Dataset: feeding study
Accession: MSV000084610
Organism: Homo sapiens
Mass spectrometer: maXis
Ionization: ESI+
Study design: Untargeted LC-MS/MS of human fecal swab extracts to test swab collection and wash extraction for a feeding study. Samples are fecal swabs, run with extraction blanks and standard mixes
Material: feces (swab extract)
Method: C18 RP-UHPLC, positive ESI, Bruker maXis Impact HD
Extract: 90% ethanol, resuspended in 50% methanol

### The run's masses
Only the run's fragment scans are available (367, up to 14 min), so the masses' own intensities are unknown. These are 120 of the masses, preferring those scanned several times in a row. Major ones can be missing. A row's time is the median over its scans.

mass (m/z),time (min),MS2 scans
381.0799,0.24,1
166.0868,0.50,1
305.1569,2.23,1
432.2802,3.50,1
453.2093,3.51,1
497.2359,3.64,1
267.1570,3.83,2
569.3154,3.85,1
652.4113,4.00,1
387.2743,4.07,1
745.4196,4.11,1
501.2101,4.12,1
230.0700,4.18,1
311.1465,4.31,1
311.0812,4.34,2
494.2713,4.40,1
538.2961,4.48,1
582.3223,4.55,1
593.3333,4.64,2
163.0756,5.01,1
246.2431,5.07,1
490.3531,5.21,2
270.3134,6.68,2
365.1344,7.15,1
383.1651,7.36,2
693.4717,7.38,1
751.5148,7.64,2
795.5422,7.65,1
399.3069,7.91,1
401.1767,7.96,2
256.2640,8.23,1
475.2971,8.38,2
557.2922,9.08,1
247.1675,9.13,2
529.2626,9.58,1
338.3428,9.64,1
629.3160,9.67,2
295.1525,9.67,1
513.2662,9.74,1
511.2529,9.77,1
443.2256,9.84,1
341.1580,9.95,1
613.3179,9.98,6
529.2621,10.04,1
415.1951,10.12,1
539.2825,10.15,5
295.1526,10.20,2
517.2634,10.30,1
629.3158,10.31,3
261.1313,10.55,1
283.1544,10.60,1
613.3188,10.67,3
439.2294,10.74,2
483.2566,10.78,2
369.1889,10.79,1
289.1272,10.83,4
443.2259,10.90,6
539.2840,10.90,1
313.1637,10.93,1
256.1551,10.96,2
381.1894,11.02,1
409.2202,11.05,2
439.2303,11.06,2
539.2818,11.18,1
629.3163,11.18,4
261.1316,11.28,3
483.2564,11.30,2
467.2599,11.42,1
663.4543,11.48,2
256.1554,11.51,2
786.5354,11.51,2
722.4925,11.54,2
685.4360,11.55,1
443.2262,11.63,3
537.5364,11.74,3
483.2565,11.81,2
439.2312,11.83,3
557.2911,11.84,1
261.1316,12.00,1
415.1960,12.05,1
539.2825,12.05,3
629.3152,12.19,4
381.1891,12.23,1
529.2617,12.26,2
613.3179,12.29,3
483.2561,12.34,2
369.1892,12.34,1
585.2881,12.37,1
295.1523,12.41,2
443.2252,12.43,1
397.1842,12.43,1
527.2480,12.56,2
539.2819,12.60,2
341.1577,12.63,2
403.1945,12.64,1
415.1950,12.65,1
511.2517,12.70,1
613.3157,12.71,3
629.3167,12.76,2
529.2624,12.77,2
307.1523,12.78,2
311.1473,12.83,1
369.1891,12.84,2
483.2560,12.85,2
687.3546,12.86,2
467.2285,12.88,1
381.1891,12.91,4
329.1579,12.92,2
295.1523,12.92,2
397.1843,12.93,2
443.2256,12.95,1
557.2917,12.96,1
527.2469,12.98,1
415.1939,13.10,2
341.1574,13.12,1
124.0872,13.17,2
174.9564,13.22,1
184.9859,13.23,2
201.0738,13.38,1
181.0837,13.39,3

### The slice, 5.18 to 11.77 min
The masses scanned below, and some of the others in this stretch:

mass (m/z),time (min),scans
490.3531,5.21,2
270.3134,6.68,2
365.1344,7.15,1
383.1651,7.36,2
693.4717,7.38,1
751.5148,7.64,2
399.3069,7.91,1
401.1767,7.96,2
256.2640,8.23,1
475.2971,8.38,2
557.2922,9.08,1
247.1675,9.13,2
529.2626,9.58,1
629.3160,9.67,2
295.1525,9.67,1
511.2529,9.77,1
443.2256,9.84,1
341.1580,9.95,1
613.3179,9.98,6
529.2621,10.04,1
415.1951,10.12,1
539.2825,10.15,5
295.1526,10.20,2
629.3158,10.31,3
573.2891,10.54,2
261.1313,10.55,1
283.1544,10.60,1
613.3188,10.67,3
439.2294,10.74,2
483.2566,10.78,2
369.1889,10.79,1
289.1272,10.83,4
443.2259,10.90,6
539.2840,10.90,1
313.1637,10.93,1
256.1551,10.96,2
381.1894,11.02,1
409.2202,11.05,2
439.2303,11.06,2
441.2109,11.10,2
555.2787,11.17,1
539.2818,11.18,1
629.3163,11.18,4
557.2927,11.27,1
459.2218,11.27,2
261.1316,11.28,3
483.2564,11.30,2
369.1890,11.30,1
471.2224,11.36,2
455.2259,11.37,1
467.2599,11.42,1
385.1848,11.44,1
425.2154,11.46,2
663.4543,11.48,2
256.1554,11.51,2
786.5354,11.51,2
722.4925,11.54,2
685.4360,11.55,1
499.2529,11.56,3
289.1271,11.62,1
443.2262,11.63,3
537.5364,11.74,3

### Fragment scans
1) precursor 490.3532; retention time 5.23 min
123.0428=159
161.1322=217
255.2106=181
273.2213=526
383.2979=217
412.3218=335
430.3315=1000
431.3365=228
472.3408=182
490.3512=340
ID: Likely formula C29H47NO5 ([M+H]+, ion C29H48NO5+). Likely class: Steroids and steroid derivatives.
Peaks:
m/z 490.3512 precursor
m/z 472.3408 C29H46NO4+ (loss of H2O)
m/z 430.3315 C27H44NO3+ (loss of C2H4O2)
m/z 412.3218 C27H42NO2+ (loss of C2H6O3)
m/z 383.2979 C26H39O2+
m/z 273.2213 C19H29O+
m/z 255.2106 C19H27+
m/z 161.1322 C12H17+
Chance of each structure for C29H47NO5 [M+H]+:
0.15 CC(=O)OC1CC(CO)CNC12OC1CC3C4CCC5CC(O)CCC5(C)C4CCC3(C)C1C2C (in silico)
0.03 CC(=O)OC1CCC2(C)C(CCC3C2CCC2(C)C3CC3OC4(NCC(CO)CC4O)C(C)C32)C1 (in silico)
0.82 something else

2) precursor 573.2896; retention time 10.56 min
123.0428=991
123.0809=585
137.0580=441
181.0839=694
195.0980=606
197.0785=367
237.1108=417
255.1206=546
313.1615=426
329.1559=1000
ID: C35H39F2N2O3+ fits the precursor's mass; [M+H]+ of C35H38F2N2O3. Structure not assigned.

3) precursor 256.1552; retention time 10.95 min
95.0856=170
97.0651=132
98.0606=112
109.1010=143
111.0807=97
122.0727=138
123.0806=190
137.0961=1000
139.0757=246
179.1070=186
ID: Ion formula C13H22NO4+; adduct and structure open.
Peaks:
m/z 139.0757 C8H11O2+
m/z 111.0807 C7H11O+
m/z 109.1010 C8H13+
m/z 98.0606 C5H8NO+
m/z 97.0651 C6H9O+
m/z 95.0856 C7H11+

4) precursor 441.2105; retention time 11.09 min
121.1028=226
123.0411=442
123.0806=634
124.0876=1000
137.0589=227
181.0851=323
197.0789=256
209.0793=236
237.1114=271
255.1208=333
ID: Low-mass fragments fit 121.1028 C9H13+.

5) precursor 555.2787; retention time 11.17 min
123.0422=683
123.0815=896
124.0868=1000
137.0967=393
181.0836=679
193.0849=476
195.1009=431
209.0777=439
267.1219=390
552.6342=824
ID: No annotation.

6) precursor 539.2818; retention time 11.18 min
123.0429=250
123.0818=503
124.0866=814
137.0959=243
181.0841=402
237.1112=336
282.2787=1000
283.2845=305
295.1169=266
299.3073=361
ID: Unassigned.

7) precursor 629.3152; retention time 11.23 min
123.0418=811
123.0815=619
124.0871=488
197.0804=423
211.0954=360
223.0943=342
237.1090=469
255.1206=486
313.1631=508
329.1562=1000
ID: Formula candidates: C29H50NaO13+, score 0.11.

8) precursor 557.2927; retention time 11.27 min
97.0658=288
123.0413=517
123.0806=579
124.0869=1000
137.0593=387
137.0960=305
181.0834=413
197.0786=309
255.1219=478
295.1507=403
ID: Formula candidates: C26H46NaO11+, score 0.12.

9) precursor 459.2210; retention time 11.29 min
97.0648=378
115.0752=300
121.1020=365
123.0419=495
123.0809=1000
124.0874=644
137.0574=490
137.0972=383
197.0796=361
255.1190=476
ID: Low-mass fragments fit 121.1020 C9H13+. Formula candidates: C20H36NaO10+, score 0.14.

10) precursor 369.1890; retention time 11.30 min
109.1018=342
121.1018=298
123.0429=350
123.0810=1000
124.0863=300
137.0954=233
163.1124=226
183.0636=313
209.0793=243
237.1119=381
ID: Ion formula probably C17H30NaO7+. A better scan would help confirm this.
Peaks:
m/z 163.1124 C11H15O+
m/z 121.1018 C9H13+
m/z 109.1018 C8H13+

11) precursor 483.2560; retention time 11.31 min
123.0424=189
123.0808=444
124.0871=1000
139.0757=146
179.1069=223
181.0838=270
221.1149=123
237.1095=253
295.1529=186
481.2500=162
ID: Formula candidates: C23H40NaO9+, score 0.11.

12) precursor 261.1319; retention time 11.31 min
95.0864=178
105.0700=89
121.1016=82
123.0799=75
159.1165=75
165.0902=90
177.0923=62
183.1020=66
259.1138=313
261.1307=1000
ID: Low-mass fragments fit 121.1016 C9H13+, 95.0864 C7H11+.

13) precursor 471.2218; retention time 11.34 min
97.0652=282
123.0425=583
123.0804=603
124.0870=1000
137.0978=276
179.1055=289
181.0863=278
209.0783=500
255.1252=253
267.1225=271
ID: Unassigned.

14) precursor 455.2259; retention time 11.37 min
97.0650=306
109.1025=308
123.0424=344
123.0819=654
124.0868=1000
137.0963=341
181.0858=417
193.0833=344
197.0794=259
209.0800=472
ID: Ion formula probably C21H36NaO9+. This spectrum alone may not be enough to confirm it.
Peaks:
m/z 109.1025 C8H13+
m/z 97.0650 C6H9O+

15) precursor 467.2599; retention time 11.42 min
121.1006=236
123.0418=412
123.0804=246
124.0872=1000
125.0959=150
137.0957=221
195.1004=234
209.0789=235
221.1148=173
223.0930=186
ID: Formula candidates: C23H40NaO8+, score 0.12.

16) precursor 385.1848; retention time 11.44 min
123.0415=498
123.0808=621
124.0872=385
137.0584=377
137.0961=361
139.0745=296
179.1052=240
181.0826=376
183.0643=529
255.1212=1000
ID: Unassigned.

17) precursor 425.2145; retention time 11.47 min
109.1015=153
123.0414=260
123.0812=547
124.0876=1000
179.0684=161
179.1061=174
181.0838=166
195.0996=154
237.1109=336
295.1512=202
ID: Ion formula probably C20H34NaO8+. This spectrum alone may not be enough to confirm it.
Peaks:
m/z 109.1015 C8H13+

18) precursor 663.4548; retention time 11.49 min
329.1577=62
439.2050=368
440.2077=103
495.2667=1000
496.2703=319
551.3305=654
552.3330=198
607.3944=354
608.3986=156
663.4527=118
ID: Putatively Tris(2,4-di-tert-butylphenyl)phosphate (C42H63O4P, [M+H]+): CC(C)(C)c1ccc(OP(=O)(Oc2ccc(C(C)(C)C)cc2C(C)(C)C)Oc2ccc(C(C)(C)C)cc2C(C)(C)C)c(C(C)(C)C)c1. Compound class: Organic acids and derivatives > Organic phosphoric acids and derivatives.
Peaks:
m/z 663.4527 precursor
m/z 607.3944 C38H56O4P+ (loss of C4H8)
m/z 551.3305 C34H48O4P+
m/z 495.2667 C30H40O4P+
m/z 439.2050 C26H32O4P+

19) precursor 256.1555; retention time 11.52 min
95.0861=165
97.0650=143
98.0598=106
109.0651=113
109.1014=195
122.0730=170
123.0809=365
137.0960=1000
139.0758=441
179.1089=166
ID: Ion formula C13H22NO4+; adduct and structure open.
Peaks:
m/z 139.0758 C8H11O2+
m/z 109.1014 C8H13+
m/z 109.0651 C7H9O+
m/z 98.0598 C5H8NO+
m/z 97.0650 C6H9O+
m/z 95.0861 C7H11+

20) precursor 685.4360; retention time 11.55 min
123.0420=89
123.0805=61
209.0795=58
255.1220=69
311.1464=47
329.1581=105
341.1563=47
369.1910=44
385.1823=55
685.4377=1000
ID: Comes out with scan 18, and the two masses fit one molecule, C42H63O4P, as [M+H]+ there and [M+Na]+ here. Without that clue: Unassigned.

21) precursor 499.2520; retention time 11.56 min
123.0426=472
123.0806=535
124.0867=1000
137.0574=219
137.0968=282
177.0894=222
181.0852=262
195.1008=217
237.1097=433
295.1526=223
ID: Ion formula probably C23H40NaO10+.

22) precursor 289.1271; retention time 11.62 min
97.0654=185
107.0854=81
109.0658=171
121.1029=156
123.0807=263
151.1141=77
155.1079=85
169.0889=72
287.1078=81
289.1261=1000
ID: Losses from the precursor: C6H12O6 to 109.0658. Low-mass fragments fit 155.1079 C9H15O2+.

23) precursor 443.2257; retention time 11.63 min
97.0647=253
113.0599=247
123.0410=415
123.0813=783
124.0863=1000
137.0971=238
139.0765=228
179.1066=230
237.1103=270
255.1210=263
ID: Formula candidates: C20H36NaO9+, score 0.17.

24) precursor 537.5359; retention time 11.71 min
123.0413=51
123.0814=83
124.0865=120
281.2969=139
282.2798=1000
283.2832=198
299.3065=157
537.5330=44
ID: [M+H]+ of C34H68N2O2; a weak lead is N-[2-(hexadecanoylamino)ethyl]hexadecanamide, CCCCCCCCCCCCCCCC(=O)NCCNC(=O)CCCCCCCCCCCCCCC or something close to it. Likely class: Fatty Acyls.
Peaks:
m/z 537.5330 precursor
m/z 299.3065 C18H39N2O+
m/z 282.2798 C18H36NO+
m/z 281.2969 C18H37N2+

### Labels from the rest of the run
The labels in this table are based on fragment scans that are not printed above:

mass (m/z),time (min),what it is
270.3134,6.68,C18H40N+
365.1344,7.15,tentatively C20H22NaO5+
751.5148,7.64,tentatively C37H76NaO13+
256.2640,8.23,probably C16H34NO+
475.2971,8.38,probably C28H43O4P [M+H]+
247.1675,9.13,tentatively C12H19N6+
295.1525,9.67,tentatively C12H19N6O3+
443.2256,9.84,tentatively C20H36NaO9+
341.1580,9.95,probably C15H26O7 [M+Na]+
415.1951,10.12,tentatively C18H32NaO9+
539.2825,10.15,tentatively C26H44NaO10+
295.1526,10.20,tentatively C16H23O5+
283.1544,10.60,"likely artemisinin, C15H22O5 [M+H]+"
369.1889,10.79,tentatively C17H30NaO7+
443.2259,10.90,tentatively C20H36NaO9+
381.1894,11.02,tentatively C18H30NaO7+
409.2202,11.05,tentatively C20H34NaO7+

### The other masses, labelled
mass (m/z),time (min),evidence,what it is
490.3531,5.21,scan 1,probably C29H47NO5 [M+H]+
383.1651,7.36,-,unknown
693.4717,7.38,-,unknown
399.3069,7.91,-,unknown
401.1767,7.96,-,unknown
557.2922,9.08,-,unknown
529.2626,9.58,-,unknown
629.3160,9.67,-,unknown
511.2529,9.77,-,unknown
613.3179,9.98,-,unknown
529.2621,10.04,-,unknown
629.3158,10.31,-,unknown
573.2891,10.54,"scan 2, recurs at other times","probably C35H38F2N2O3 [M+H]+ (perhaps background, or a peak's tail)"
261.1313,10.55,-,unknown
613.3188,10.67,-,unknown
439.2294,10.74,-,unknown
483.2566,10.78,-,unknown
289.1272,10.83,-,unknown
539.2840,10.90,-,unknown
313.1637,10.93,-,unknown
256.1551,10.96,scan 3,C13H22NO4+
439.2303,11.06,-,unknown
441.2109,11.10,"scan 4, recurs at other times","unknown (perhaps background, or a peak's tail)"
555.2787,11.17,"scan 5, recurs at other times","unknown (perhaps background, or a peak's tail)"
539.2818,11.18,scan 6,unknown
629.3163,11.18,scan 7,unknown
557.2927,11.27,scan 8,unknown
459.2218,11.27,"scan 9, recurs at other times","unknown (perhaps background, or a peak's tail)"
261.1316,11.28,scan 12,unknown
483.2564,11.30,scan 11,unknown
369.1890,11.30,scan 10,tentatively C17H30NaO7+
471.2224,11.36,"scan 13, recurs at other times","unknown (perhaps background, or a peak's tail)"
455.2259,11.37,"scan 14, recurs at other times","tentatively C21H36NaO9+ (perhaps background, or a peak's tail)"
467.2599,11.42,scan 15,unknown
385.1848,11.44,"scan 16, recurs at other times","unknown (perhaps background, or a peak's tail)"
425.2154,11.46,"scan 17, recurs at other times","tentatively C20H34NaO8+ (perhaps background, or a peak's tail)"
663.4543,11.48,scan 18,"putatively Tris(2,4-di-tert-butylphenyl)phosphate, C42H63O4P [M+H]+, usually a lab contaminant"
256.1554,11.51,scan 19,C13H22NO4+
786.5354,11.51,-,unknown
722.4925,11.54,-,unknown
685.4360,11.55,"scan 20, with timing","probably [M+Na]+ of the molecule that gives 663.4543 (putatively Tris(2,4-di-tert-butylphenyl)phosphate), usually a lab contaminant"
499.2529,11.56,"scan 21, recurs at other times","tentatively C23H40NaO10+ (perhaps background, or a peak's tail)"
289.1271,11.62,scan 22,unknown
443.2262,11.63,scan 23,unknown
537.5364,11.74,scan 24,"tentatively N-[2-(hexadecanoylamino)ethyl]hexadecanamide or an isomer, C34H68N2O2 [M+H]+, usually a lab contaminant"

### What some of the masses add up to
- At 11.48 min, 2 masses probably come from one molecule, putatively Tris(2,4-di-tert-butylphenyl)phosphate (C42H63O4P), usually a lab contaminant: 663.4543 [M+H]+ and 685.4360 [M+Na]+.